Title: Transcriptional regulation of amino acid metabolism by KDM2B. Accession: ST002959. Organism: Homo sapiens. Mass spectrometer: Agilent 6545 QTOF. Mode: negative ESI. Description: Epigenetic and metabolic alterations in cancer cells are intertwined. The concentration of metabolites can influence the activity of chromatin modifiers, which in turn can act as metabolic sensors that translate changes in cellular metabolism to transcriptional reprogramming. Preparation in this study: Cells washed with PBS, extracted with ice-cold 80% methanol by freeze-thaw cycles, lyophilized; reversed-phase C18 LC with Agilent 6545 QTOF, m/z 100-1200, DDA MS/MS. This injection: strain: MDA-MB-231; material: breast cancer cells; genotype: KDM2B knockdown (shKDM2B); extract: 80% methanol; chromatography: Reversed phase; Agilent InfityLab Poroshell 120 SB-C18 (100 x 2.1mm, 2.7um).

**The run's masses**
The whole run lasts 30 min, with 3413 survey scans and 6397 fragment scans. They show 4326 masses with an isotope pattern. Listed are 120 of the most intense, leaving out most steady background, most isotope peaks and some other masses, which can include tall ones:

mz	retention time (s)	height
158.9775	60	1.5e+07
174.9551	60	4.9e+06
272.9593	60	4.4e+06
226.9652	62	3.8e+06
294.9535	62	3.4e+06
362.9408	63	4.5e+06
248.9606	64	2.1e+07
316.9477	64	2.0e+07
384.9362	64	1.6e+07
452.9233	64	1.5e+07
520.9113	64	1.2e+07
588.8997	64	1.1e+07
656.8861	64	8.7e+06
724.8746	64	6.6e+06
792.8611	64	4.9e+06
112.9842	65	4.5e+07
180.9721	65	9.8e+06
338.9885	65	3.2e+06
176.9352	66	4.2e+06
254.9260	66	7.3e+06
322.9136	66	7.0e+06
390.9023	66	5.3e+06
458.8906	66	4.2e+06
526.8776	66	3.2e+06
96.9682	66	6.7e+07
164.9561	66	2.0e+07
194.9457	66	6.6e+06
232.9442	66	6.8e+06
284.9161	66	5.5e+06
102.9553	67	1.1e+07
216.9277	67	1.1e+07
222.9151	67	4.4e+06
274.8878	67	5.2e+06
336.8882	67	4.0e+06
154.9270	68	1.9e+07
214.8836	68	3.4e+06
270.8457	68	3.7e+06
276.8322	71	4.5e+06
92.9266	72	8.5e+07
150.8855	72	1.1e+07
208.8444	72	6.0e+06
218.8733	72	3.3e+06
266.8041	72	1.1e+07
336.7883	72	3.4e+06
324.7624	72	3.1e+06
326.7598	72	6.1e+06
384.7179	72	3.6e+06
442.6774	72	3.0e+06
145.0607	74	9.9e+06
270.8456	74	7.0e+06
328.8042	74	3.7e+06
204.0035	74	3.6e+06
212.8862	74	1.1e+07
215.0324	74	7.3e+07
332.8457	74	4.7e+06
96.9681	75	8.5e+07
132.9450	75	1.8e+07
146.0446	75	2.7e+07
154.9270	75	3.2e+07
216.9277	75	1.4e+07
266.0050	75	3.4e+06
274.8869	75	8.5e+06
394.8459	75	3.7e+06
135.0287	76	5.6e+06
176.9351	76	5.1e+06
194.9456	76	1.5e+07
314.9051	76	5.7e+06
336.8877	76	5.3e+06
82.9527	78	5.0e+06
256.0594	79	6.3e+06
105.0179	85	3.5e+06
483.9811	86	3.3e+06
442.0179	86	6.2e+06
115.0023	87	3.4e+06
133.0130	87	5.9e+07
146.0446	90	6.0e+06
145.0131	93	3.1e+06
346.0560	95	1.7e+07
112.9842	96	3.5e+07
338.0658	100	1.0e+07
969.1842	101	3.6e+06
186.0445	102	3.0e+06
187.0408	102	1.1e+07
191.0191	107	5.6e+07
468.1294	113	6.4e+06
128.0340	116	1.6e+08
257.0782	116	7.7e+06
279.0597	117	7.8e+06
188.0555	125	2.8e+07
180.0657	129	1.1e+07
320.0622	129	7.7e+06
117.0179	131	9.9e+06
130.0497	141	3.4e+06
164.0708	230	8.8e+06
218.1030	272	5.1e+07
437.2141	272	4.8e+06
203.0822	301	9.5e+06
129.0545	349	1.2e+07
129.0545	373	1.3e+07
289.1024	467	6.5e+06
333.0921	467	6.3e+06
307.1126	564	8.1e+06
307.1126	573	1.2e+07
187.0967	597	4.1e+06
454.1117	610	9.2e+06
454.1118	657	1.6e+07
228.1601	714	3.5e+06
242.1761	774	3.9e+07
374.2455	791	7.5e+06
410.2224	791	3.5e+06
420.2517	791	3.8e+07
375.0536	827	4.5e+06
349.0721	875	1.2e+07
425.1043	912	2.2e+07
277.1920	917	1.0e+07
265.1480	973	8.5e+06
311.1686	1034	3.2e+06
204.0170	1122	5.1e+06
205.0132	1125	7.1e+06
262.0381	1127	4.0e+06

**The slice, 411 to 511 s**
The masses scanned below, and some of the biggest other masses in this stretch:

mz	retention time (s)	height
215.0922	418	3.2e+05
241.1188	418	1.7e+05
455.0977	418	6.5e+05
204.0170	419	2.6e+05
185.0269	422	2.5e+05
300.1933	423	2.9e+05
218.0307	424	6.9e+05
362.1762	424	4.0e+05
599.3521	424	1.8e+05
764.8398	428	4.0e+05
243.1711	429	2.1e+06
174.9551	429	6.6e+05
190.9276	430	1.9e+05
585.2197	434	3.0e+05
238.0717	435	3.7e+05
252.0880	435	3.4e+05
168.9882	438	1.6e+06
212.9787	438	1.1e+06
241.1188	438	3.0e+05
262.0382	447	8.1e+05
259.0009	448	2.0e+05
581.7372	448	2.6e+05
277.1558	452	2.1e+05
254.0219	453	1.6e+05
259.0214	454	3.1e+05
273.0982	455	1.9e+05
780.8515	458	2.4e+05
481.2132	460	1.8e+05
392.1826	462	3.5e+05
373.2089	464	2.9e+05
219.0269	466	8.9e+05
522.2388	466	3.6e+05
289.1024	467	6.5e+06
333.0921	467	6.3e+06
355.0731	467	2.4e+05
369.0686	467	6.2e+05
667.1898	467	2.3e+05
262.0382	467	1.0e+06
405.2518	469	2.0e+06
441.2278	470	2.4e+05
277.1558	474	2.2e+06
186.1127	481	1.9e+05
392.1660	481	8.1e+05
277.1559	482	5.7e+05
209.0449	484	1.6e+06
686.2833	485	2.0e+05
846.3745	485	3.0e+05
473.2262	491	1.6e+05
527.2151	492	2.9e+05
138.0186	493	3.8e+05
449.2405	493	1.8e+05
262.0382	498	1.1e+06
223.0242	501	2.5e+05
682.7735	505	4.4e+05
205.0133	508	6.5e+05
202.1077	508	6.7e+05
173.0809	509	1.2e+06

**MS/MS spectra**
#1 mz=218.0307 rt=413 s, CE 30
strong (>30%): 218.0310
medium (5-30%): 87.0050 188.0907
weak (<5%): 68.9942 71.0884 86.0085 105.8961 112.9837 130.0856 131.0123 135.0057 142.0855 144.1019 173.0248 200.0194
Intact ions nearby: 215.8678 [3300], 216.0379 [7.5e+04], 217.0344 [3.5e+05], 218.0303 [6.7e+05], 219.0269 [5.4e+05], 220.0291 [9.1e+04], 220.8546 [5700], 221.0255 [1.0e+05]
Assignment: Mass differences fit H2O to 200.0194. No confident formula. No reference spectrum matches.

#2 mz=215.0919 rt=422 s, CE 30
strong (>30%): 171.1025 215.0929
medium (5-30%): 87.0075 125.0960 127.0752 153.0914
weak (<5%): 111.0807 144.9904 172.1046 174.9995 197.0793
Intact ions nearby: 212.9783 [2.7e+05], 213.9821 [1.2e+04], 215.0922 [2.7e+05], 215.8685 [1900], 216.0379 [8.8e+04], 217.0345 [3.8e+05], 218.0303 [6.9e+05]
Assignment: No confident formula. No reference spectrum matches.

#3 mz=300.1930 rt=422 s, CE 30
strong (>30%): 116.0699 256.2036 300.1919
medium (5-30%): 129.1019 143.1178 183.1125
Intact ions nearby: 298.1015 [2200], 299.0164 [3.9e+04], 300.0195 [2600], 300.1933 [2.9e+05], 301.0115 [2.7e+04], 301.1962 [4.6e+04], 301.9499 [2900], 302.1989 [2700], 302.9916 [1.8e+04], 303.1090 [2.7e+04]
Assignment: Ion formula probably C14H26N3O4-. The call may need more than this one scan.

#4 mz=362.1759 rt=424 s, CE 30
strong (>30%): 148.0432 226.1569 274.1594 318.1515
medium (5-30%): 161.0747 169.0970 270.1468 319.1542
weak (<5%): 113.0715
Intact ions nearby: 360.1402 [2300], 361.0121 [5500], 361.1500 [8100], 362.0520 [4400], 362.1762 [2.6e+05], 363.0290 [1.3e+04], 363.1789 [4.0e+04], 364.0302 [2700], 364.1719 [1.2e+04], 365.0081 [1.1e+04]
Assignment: C15H28N3O5S-; most likely C15H29N3O5S as [M-H]-. No structure assigned.

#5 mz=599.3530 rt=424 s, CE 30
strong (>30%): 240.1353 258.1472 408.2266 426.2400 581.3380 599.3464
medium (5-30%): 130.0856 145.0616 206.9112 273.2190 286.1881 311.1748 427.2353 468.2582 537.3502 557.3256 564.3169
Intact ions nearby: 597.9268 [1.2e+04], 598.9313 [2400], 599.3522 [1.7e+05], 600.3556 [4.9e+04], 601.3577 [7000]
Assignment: Ion formula probably C26H47N8O8-. Estimated probability 0.61.
Assigned peaks: 130.0856 C6H12NO2-; 145.0616 C5H9N2O3-; 240.1353 C13H20O4-•; 258.1472 C16H20NO2-; 311.1748 C19H23N2O2-; 557.3256 C25H45N6O8- (loss of CH2N2); 581.3380 C26H45N8O7- (loss of H2O); 599.3464 C26H47N8O8- (precursor)

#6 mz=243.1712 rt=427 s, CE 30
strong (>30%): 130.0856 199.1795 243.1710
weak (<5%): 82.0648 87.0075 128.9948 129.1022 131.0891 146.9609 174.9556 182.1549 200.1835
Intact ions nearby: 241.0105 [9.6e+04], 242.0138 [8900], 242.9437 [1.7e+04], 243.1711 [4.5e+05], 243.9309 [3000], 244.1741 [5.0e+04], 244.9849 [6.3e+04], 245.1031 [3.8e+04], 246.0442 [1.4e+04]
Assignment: Mass differences fit CO2 to 199.1795. No confident formula. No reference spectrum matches.

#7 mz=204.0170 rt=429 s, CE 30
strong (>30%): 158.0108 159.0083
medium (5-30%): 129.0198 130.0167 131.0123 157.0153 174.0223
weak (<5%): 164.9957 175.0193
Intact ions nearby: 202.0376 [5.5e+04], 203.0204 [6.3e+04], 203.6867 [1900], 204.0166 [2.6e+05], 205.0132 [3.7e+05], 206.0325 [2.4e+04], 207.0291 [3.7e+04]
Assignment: Mass differences fit CH2O2 to 158.0108, C2H2O3 to 130.0167. No confident formula. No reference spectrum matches.

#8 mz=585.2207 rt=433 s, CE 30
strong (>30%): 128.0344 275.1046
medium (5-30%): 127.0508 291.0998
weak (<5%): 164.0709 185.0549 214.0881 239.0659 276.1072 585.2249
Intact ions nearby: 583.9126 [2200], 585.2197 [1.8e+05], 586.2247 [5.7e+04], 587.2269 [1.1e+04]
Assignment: C28H33N4O10-; most likely C28H34N4O10 as [M-H]-. No structure assigned. Estimated probability 0.89.
Assigned peaks: 127.0508 C5H7N2O2-; 128.0344 C5H6NO3-; 185.0549 C7H9N2O4-; 275.1046 C17H13N3O-•; 291.0998 C19H15O3-

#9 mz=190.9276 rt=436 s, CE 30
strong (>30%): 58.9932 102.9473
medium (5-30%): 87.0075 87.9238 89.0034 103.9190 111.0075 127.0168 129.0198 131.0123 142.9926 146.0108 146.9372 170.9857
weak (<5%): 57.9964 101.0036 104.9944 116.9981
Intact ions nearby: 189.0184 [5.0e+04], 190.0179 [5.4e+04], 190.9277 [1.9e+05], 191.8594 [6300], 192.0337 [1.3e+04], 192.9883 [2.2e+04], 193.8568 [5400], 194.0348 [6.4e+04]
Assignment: Reads as inorganic or metal-containing ion. Estimated probability 0.80.

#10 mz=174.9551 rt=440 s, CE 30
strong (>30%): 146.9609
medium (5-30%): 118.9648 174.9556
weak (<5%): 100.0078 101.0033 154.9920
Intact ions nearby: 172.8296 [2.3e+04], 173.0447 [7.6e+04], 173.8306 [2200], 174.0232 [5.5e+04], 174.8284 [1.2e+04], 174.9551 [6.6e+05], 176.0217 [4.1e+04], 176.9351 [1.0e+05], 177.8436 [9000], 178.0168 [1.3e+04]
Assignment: Reads as inorganic or metal-containing ion. This scan alone may not settle the call. Estimated probability 0.78.

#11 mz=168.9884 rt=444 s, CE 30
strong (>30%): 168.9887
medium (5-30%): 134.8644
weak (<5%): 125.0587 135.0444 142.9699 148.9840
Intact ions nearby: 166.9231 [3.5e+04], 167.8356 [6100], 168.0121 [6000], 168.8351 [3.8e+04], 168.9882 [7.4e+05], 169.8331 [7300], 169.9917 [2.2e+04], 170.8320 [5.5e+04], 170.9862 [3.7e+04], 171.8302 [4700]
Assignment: Reads as inorganic or metal-containing ion. Estimated probability 0.65.

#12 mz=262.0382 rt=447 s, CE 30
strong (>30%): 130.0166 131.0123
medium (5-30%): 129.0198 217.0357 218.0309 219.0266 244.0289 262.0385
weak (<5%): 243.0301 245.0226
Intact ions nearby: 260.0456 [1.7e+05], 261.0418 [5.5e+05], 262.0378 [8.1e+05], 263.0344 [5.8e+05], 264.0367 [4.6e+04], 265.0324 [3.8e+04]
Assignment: Reads as metal adduct ion. Estimated probability 0.60.

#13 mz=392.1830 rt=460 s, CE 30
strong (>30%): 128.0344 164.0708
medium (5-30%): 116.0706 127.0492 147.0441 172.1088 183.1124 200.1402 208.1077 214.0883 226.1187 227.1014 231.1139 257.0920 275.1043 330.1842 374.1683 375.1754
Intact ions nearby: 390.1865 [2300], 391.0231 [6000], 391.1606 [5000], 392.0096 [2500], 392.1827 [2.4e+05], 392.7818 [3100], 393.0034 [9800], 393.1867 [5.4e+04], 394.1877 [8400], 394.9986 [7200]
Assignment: Tentatively Val-Glu-Phe, CC(C)C(N)C(=O)NC(CCC(=O)O)C(=O)NC(Cc1ccccc1)C(=O)O or a related isomer (C19H27N3O6, [M-H]-). Estimated probability 0.64.
Assigned peaks: 116.0706 C5H10NO2-; 128.0344 C5H6NO3-; 147.0441 C9H7O2-; 164.0708 C9H10NO2-; 172.1088 C7H14N3O2-; 183.1124 C9H15N2O2-; 208.1077 C10H14N3O2- (loss of C9H12O4); 226.1187 C10H16N3O3- (loss of C9H10O3); 227.1014 C10H15N2O4- (loss of C9H11NO2); 257.0920 C14H13N2O3- (loss of C5H13NO3); 275.1043 C17H13N3O-•

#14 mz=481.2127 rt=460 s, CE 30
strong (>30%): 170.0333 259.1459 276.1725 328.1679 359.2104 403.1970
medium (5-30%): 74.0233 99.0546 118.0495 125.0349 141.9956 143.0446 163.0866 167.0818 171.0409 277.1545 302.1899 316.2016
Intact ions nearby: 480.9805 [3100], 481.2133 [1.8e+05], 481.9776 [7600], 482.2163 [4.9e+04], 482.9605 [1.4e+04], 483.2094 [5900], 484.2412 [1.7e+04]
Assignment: C22H33N4O6S-; most likely C22H34N4O6S as [M-H]-. No structure assigned. Estimated probability 0.94.
Chance of each structure for C22H34N4O6S [M-H]-: CCC(C)C(NC(=O)C(N)Cc1ccccc1)C(=O)NC(CS)C(=O)NC(C(=O)O)C(C)O (in silico) 6%; CC(C)CC(NC(=O)C(N)Cc1ccccc1)C(=O)NC(CS)C(=O)NC(C(=O)O)C(C)O (in silico) 5%; other 89%
Assigned peaks: 74.0233 C2H4NO2-; 118.0495 C4H8NO3-; 125.0349 C5H5N2O2-; 141.9956 C5H4NO2S-; 143.0446 C5H7N2O3-; 163.0866 C9H11N2O-; 167.0818 C8H11N2O2-; 171.0409 C6H7N2O4-; 259.1459 C12H23N2O2S-; 276.1725 C12H26N3O2S-; 277.1545 C15H21N2O3-; 316.2016 C18H26N3O2- (loss of C4H7NO4S); 328.1679 C15H26N3O3S- (loss of C7H7NO3)

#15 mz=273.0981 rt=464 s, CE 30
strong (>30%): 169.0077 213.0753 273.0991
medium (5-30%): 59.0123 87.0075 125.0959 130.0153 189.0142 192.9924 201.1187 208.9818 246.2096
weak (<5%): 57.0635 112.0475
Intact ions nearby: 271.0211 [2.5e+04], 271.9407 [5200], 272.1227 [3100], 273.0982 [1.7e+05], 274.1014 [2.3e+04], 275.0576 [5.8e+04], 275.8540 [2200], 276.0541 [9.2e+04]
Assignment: Mass differences fit C2H4O2 to 213.0753. No confident formula. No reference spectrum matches.

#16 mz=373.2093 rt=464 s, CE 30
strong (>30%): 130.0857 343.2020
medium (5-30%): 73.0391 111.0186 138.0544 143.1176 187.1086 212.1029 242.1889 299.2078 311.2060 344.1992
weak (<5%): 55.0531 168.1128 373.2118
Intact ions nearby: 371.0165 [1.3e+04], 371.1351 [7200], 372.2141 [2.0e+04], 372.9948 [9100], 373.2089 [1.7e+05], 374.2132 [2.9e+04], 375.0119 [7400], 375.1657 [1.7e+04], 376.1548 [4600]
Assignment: Mass differences fit C2H2O3 to 299.2078. No confident formula. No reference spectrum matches.

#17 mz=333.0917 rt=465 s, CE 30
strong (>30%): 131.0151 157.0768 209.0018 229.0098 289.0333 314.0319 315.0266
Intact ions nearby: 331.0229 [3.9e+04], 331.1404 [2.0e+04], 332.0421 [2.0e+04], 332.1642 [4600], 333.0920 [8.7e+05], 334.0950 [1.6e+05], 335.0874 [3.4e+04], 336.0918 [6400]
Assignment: Ion formula probably C16H17N2O4S-. This ion alone may not settle the call.

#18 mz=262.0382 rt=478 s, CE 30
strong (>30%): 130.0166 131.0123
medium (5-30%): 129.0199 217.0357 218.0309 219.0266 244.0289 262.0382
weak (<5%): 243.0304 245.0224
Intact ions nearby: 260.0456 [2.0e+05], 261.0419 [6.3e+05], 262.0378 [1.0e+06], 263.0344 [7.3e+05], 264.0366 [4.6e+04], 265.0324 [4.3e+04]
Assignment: Reads as metal adduct ion. Estimated probability 0.60.

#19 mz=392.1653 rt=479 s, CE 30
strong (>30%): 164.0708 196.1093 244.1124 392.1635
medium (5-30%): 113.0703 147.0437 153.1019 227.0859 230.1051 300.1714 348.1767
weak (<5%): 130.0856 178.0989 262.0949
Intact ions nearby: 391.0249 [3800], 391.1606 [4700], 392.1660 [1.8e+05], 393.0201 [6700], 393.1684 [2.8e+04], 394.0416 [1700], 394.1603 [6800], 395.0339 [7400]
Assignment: Tentatively Pro-Met-Phe, CSCCC(NC(=O)C1CCCN1)C(=O)NC(Cc1ccccc1)C(=O)O or a related isomer (C19H27N3O4S, [M-H]-). Estimated probability 0.67. Likely class: Carboxylic acids and derivatives.
Assigned peaks: 113.0703 C5H9N2O-; 130.0856 C6H12NO2-; 147.0437 C9H7O2-; 153.1019 C8H13N2O-; 164.0708 C9H10NO2-; 196.1093 C11H16O3-•; 227.0859 C18H11-; 392.1635 C19H26N3O4S- (precursor)

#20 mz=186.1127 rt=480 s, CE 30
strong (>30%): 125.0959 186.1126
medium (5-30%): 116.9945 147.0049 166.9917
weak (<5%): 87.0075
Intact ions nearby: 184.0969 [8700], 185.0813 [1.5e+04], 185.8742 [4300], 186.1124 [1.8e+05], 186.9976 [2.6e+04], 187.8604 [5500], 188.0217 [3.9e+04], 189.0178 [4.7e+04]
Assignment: C9H16NO3-; most likely C9H17NO3 as [M-H]-. No structure assigned. Estimated probability 0.88.
Assigned peaks: 87.0075 C3H3O3- (loss of C6H13N); 125.0959 C8H13O- (loss of CH3NO2); 186.1126 C9H16NO3- (precursor)

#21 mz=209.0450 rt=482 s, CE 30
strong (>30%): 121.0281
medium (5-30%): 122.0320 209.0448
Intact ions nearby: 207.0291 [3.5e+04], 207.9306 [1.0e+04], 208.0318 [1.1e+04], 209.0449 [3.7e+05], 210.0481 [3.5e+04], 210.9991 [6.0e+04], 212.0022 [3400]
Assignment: C10H9O5-; most likely C10H10O5 as [M-H]-. No structure assigned. Estimated probability 0.79.
Chance of each structure for C10H10O5 [M-H]-: 4-[(2-hydroxyethoxy)carbonyl]benzoic acid, O=C(O)c1ccc(C(=O)OCCO)cc1 46%; other 54%
Assigned peaks: 121.0281 C7H5O2- (loss of C3H4O3); 209.0448 C10H9O5- (precursor)

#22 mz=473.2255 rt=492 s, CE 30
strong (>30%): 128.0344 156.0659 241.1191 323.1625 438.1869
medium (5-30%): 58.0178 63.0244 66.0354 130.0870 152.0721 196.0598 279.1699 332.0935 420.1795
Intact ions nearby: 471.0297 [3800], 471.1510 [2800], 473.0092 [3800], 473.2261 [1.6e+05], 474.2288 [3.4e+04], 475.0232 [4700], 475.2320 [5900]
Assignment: C20H33N4O9-; most likely C20H34N4O9 as [M-H]-. No structure assigned. Estimated probability 0.89.
Assigned peaks: 63.0244 C5H3-; 66.0354 C4H4N-; 128.0344 C5H6NO3-; 130.0870 C6H12NO2-; 156.0659 C7H10NO3-; 196.0598 C9H10NO4-; 279.1699 C15H23N2O3- (loss of C5H10N2O6); 323.1625 C19H21N3O2-•

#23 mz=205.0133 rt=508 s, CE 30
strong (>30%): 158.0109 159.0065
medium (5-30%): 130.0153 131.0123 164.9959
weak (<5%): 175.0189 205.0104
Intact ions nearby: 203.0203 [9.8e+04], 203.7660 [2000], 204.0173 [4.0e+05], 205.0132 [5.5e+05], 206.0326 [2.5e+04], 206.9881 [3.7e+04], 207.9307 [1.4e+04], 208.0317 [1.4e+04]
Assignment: Mass differences fit CH2O2 to 159.0065, C2H2O3 to 131.0123. No confident formula. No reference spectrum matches.

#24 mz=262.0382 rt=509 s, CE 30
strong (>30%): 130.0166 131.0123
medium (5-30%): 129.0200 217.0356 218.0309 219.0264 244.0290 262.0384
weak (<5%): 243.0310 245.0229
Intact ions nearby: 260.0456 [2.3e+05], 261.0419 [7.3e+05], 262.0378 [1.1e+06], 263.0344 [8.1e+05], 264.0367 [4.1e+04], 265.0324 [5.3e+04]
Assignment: Reads as metal adduct ion. Estimated probability 0.60.

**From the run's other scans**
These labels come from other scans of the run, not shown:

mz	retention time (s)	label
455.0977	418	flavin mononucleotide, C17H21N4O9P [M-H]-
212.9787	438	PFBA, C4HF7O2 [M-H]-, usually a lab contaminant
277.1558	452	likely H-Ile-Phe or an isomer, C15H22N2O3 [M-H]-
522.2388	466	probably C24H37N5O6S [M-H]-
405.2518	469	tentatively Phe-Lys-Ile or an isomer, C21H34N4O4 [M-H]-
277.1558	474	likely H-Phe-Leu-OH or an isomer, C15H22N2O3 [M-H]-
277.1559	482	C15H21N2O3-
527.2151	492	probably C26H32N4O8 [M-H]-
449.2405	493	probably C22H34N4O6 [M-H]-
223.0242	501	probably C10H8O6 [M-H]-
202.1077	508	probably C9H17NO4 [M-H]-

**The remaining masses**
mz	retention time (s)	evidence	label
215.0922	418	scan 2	no label
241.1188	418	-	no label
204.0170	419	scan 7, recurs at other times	no label (perhaps background, or a peak's tail)
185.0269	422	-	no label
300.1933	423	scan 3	tentatively C14H26N3O4-
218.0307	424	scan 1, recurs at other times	no label (perhaps background, or a peak's tail)
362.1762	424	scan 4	probably C15H29N3O5S [M-H]-
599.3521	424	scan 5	tentatively C26H47N8O8-
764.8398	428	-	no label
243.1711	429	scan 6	no label
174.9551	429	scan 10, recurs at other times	probably an inorganic or metal-containing ion (perhaps background, or a peak's tail)
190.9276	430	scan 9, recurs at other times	probably an inorganic or metal-containing ion (perhaps background, or a peak's tail)
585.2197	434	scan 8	probably C28H34N4O10 [M-H]-
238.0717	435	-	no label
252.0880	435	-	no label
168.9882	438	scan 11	probably an inorganic or metal-containing ion
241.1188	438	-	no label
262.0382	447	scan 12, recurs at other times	probably a metal adduct ion (perhaps background, or a peak's tail)
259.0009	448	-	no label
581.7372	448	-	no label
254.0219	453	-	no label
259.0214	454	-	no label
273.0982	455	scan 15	no label
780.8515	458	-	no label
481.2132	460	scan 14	probably C22H34N4O6S [M-H]-
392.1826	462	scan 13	tentatively Val-Glu-Phe or an isomer, C19H27N3O6 [M-H]-
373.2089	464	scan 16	no label
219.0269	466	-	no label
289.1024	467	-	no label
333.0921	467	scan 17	tentatively C16H17N2O4S-, which with 369.0686, 355.0731 and 667.1898 fits [M-H]- of C16H18N2O4S
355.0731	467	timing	probably [M+Na-2H]- of the molecule that gives 333.0921 (tentatively C16H18N2O4S)
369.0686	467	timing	probably [M+Cl]- of the molecule that gives 333.0921 (tentatively C16H18N2O4S)
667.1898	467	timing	probably [2M-H]- of the molecule that gives 333.0921 (tentatively C16H18N2O4S)
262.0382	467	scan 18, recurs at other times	probably a metal adduct ion (perhaps background, or a peak's tail)
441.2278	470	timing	probably [M+Cl]- of the molecule that gives 405.2518 (tentatively Phe-Lys-Ile or an isomer)
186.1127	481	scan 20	probably C9H17NO3 [M-H]-
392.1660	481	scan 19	tentatively Pro-Met-Phe or an isomer, C19H27N3O4S [M-H]-
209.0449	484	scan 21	probably C10H10O5 [M-H]-
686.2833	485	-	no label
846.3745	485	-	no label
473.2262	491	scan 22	probably C20H34N4O9 [M-H]-
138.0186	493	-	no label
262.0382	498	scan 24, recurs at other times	probably a metal adduct ion (perhaps background, or a peak's tail)
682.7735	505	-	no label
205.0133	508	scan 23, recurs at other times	no label (perhaps background, or a peak's tail)
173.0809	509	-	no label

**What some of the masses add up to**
- At 467 s, 4 masses probably come from one molecule, C16H18N2O4S: 333.0921 [M-H]-, 369.0686 [M+Cl]-, 355.0731 [M+Na-2H]- and 667.1898 [2M-H]-.
- At 469 s, 2 masses probably come from one molecule, tentatively Phe-Lys-Ile or an isomer (C21H34N4O4): 405.2518 [M-H]- and 441.2278 [M+Cl]-.